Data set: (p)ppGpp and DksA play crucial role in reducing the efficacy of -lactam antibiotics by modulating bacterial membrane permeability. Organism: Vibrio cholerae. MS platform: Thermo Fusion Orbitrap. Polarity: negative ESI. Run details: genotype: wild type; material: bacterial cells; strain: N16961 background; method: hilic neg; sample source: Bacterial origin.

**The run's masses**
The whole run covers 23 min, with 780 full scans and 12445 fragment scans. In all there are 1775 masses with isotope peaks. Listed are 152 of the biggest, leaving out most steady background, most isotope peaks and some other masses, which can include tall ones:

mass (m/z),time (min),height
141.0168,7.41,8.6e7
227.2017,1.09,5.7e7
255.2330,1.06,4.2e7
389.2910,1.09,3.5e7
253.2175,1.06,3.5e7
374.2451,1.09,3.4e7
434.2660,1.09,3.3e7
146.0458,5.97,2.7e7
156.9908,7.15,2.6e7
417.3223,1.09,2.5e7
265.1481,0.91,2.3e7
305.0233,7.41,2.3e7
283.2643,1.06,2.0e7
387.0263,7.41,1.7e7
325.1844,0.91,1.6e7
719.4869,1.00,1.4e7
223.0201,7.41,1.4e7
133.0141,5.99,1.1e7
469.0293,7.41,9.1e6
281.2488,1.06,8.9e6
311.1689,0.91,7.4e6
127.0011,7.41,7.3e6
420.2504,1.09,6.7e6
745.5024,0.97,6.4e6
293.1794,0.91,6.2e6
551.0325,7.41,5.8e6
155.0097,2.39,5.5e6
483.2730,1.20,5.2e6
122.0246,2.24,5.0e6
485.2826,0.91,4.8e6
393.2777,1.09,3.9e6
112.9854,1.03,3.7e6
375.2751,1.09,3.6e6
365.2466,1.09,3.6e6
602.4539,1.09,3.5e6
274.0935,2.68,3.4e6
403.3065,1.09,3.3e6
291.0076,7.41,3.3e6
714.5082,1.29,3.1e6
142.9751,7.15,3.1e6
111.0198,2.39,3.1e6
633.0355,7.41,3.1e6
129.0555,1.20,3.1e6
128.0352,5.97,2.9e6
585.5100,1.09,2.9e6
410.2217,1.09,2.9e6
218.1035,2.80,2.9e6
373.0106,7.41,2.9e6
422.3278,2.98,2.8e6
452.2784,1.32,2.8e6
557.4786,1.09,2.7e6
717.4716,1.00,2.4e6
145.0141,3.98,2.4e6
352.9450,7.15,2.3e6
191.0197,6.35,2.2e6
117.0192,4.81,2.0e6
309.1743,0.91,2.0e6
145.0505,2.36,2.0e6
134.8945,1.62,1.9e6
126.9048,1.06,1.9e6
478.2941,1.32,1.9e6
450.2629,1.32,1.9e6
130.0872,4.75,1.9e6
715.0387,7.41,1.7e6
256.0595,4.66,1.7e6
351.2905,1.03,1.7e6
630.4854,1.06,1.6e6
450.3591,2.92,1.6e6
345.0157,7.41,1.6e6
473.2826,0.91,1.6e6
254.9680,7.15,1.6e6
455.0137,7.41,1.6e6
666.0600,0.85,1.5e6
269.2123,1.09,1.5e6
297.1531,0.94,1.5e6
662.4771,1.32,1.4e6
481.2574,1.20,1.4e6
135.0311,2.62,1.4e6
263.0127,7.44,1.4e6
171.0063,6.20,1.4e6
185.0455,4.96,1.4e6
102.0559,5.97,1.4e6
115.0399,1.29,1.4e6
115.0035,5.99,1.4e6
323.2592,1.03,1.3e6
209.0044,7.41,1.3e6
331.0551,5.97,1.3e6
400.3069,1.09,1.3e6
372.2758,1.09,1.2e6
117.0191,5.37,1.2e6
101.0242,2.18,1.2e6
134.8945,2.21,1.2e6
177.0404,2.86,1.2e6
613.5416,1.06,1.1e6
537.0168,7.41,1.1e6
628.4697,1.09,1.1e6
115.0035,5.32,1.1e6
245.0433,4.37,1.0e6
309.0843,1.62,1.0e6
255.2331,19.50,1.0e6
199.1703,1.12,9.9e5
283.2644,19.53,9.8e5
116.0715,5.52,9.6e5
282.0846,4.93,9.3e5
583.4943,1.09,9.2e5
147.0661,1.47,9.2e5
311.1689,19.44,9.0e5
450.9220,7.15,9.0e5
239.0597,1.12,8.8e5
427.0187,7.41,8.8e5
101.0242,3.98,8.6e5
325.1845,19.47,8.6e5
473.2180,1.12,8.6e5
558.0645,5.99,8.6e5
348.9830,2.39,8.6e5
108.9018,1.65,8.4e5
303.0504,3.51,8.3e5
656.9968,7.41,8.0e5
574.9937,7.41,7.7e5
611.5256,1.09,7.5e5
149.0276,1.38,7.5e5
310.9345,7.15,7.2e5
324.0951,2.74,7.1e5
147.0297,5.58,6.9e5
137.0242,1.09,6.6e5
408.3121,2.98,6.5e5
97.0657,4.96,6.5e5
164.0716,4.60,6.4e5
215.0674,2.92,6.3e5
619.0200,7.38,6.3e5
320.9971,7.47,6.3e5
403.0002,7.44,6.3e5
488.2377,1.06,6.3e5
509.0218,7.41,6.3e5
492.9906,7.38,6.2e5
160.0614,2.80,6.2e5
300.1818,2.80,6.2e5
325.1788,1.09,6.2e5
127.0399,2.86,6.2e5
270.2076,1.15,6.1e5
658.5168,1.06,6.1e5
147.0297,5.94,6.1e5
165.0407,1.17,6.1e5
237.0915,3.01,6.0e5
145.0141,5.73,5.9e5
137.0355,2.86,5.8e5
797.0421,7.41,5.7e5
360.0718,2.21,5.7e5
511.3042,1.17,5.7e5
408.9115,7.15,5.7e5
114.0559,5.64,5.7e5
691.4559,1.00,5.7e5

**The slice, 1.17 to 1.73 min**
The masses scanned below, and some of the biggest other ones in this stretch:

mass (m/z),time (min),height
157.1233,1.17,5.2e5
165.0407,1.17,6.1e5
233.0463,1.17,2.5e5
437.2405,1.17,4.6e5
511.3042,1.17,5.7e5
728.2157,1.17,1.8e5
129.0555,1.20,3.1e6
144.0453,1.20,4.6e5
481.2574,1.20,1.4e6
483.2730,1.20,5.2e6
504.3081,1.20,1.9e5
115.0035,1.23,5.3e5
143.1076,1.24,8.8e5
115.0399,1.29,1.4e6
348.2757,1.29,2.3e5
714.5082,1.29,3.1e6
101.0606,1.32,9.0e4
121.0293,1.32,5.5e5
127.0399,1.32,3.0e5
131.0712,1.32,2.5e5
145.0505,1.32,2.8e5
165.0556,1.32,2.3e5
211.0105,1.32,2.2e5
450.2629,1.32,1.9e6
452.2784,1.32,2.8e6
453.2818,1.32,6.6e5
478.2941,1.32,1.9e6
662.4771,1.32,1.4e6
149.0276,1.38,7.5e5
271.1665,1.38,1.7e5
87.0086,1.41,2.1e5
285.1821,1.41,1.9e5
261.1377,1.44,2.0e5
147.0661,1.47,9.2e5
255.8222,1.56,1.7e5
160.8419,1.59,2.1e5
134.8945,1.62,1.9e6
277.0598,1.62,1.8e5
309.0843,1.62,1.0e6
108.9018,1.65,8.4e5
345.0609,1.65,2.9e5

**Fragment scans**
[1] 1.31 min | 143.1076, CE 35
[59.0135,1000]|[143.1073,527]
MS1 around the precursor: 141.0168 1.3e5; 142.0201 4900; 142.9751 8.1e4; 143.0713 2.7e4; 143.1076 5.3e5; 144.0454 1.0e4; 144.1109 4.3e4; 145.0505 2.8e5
Likely formula C8H16O2 ([M-H]-, ion C8H15O2-). Estimated probability 0.90.
Annotated peaks:
  143.1073 = precursor
  59.0135 = C2H3O2- (loss of C6H12)
Chance of each structure for C8H16O2 [M-H]-:
  Hexyl acetate, CCCCCCOC(C)=O, p=0.23
  something else, p=0.77

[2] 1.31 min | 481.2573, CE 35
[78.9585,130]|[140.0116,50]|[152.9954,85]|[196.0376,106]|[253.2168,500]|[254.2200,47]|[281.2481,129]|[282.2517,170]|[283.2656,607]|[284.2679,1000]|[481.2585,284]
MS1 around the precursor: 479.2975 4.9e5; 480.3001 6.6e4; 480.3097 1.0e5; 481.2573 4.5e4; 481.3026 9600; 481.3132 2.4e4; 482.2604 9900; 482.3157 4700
The ion is C22H42O9P-.

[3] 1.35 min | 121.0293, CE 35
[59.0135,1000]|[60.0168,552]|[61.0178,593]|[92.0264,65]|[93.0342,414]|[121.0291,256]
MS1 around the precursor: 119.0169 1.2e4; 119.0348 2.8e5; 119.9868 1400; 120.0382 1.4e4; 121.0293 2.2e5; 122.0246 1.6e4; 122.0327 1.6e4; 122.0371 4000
Likely formula C7H6O2 ([M-H]-, ion C7H5O2-).

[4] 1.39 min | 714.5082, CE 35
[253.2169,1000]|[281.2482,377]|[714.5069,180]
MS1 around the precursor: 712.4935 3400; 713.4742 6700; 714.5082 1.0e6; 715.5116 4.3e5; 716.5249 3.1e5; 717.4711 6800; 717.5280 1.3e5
Lipid: PE 16:1_18:1 (C39H74NO8P, [M-H]-).
Annotated peaks:
  714.5069 = precursor
  281.2482 = C18H33O2-
  253.2169 = C16H29O2-

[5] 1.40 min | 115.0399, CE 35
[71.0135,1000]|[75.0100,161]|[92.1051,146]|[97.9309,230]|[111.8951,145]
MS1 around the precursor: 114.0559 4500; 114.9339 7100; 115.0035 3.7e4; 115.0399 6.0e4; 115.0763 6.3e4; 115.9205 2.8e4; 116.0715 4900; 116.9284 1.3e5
Ion formula probably C5H7O3-. A better scan would help confirm this. Estimated probability 0.81. The spectrum may be mixed.
Annotated peaks:
  71.0135 = C3H3O2- (loss of C2H4O)

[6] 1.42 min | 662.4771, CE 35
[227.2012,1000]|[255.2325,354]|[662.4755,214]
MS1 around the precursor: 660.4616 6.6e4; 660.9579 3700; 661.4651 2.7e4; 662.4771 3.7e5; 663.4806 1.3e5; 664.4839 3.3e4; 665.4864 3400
[M-H]- of PE 14:0_16:0, C35H70NO8P (rule-based lipid annotation).
Annotated peaks:
  662.4755 = precursor
  255.2325 = C16H31O2-
  227.2012 = C14H27O2-

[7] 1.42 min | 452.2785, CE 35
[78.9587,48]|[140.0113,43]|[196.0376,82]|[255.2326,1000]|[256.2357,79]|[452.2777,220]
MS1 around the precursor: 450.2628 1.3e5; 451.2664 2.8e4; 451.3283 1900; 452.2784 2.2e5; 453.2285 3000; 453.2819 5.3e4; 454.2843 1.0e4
lysophosphatidylethanolamine; LPE 16:0; C21H44NO7P; [M-H]-.
Annotated peaks:
  452.2777 = precursor
  255.2326 = C16H31O2- (loss of C5H12NO5P)
  196.0376 = C5H11NO5P-
  140.0113 = C2H7NO4P-
  78.9587 = O3P-

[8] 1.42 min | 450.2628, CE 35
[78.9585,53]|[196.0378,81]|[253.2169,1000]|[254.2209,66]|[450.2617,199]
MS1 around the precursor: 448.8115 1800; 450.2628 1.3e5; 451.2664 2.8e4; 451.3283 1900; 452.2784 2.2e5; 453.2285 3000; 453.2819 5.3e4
Fragments are those of a lysophosphatidylethanolamine. Mass fits LPE 16:1, C21H42NO7P, as [M-H]-.
Annotated peaks:
  450.2617 = precursor
  253.2169 = C16H29O2- (loss of C5H12NO5P)
  196.0378 = C5H11NO5P-
  78.9585 = O3P-

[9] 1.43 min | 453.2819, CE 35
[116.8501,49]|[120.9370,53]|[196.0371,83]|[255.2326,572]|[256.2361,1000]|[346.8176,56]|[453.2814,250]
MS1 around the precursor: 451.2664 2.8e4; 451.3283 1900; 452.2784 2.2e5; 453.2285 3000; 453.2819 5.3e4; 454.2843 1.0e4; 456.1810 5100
The ion is C21H43NO7P-. What was isolated is the M+1 isotope of that ion.

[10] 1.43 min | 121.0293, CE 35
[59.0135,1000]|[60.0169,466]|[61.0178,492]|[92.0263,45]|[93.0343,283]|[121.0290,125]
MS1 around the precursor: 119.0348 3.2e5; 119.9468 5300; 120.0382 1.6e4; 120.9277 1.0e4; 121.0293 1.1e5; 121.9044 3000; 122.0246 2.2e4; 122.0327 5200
Likely formula C7H6O2 ([M-H]-, ion C7H5O2-).

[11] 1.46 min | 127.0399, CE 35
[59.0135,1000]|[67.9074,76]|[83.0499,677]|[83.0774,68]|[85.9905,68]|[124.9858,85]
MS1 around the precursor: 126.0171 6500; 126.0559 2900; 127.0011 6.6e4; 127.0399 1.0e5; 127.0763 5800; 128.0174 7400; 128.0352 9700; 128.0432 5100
The ion is C6H7O3-. Estimated probability 0.94.
Annotated peaks:
  83.0499 = C5H7O- (loss of CO2)
  59.0135 = C2H3O2- (loss of C4H4O)

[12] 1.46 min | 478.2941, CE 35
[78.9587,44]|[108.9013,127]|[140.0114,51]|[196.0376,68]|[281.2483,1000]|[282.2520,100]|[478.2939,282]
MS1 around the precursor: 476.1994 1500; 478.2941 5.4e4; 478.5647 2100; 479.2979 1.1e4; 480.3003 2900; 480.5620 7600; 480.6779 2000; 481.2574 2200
[M-H]- of LPE 18:1, C23H46NO7P (rule-based lipid annotation).
Annotated peaks:
  478.2939 = precursor
  281.2483 = C18H33O2- (loss of C5H12NO5P)
  196.0376 = C5H11NO5P-
  140.0114 = C2H7NO4P-
  78.9587 = O3P-

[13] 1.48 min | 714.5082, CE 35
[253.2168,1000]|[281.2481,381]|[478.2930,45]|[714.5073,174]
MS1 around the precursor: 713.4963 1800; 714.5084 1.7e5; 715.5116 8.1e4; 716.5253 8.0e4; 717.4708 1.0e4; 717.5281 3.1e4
Level 3: PE 16:1_18:1 | C39H74NO8P | [M-H]-. Double-bond positions are not determined.
Annotated peaks:
  714.5073 = precursor
  478.2930 = C23H45NO7P-
  281.2481 = C18H33O2-
  253.2168 = C16H29O2-

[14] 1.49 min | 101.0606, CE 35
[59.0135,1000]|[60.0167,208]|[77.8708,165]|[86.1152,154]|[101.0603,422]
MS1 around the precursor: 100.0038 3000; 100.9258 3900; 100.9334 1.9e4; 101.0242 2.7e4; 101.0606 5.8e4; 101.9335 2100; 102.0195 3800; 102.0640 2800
Ion formula probably C5H9O2-. A better scan would help confirm this. Estimated probability 0.90.
Annotated peaks:
  101.0603 = precursor
  59.0135 = C2H3O2- (loss of C3H6)
Chance of each structure for C5H10O2 [M-H]-:
  Propyl acetate, CCCOC(C)=O, p=0.17
  Isopropyl acetate, CC(=O)OC(C)C, p=0.11
  Methyl butyrate, CCCC(=O)OC, p=0.04
  something else, p=0.68

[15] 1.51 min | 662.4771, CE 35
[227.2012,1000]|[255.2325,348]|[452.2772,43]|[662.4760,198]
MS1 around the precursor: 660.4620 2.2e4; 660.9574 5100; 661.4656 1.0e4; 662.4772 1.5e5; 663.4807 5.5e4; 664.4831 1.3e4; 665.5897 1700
Lipid: PE 14:0_16:0 (C35H70NO8P, [M-H]-).
Annotated peaks:
  662.4760 = precursor
  452.2772 = C21H43NO7P-
  255.2325 = C16H31O2-
  227.2012 = C14H27O2-

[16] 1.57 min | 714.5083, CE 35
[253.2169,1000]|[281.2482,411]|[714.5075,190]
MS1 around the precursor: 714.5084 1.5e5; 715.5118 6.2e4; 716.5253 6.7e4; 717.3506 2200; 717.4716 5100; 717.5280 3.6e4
Lipid: PE 16:1_18:1 (C39H74NO8P, [M-H]-).
Annotated peaks:
  714.5075 = precursor
  281.2482 = C18H33O2-
  253.2169 = C16H29O2-

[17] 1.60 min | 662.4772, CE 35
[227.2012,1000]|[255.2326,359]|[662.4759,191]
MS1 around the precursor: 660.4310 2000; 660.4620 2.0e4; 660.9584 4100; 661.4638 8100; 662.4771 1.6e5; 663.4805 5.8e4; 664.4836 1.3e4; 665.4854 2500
[M-H]- of PE 14:0_16:0, C35H70NO8P (rule-based lipid annotation).
Annotated peaks:
  662.4759 = precursor
  255.2326 = C16H31O2-
  227.2012 = C14H27O2-

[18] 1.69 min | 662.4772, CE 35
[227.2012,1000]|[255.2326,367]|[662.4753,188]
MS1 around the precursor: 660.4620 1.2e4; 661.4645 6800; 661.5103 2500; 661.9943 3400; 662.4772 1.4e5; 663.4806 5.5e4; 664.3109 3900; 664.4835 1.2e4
Lipid: PE 14:0_16:0 (C35H70NO8P, [M-H]-).
Annotated peaks:
  662.4753 = precursor
  255.2326 = C16H31O2-
  227.2012 = C14H27O2-

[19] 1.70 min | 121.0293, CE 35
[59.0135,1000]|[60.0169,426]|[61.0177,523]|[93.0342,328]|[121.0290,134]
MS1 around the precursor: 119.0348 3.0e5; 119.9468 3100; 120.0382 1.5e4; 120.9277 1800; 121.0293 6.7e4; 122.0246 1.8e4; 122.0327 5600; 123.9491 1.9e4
Likely formula C7H6O2 ([M-H]-, ion C7H5O2-).

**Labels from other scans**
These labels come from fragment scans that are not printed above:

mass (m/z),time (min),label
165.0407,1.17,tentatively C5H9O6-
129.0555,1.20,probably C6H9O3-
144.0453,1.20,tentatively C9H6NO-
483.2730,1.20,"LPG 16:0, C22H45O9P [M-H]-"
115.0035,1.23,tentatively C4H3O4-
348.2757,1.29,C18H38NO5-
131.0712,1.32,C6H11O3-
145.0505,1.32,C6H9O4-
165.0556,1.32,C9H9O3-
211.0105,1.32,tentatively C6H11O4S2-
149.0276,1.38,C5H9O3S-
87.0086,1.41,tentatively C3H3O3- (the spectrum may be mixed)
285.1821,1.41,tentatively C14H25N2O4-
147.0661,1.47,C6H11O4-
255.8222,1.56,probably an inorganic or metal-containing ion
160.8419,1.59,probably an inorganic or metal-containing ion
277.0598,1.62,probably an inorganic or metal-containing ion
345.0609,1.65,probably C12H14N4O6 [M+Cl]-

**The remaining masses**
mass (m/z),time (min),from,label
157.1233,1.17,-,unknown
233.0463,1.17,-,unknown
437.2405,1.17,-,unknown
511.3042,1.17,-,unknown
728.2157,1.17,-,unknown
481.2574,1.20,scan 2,probably C22H42O9P-
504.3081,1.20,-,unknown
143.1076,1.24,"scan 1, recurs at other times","probably C8H16O2 [M-H]- (perhaps background, or a peak's tail)"
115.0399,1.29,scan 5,tentatively C5H7O3- (the spectrum may be mixed)
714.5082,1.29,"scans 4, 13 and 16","PE 16:1_18:1, C39H74NO8P [M-H]-"
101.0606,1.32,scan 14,tentatively C5H9O2-
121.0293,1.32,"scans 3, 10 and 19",probably C7H6O2 [M-H]-
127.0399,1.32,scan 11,C6H7O3-
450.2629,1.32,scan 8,"LPE 16:1, C21H42NO7P [M-H]-"
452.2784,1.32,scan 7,"LPE 16:0, C21H44NO7P [M-H]-"
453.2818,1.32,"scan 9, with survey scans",probably an isotope peak of 452.2784
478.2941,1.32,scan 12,"LPE 18:1, C23H46NO7P [M-H]-"
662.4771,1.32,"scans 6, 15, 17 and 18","PE 14:0_16:0, C35H70NO8P [M-H]-"
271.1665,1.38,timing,probably [M+HCOO]- of the molecule that gives 285.1821 (tentatively C12H22N2O2)
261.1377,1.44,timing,probably [M+Cl]- of the molecule that gives 285.1821 (tentatively C12H22N2O2)
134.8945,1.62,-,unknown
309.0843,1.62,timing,probably [M-H]- of the molecule that gives 345.0609 (C12H14N4O6)
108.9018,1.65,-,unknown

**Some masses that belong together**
- At 1.41 min, 3 masses probably come from one molecule, C12H22N2O2: 285.1821 [M+CH3COO]-, 271.1665 [M+HCOO]- and 261.1377 [M+Cl]-.
- At 1.65 min, 2 masses probably come from one molecule, C12H14N4O6: 345.0609 [M+Cl]- and 309.0843 [M-H]-.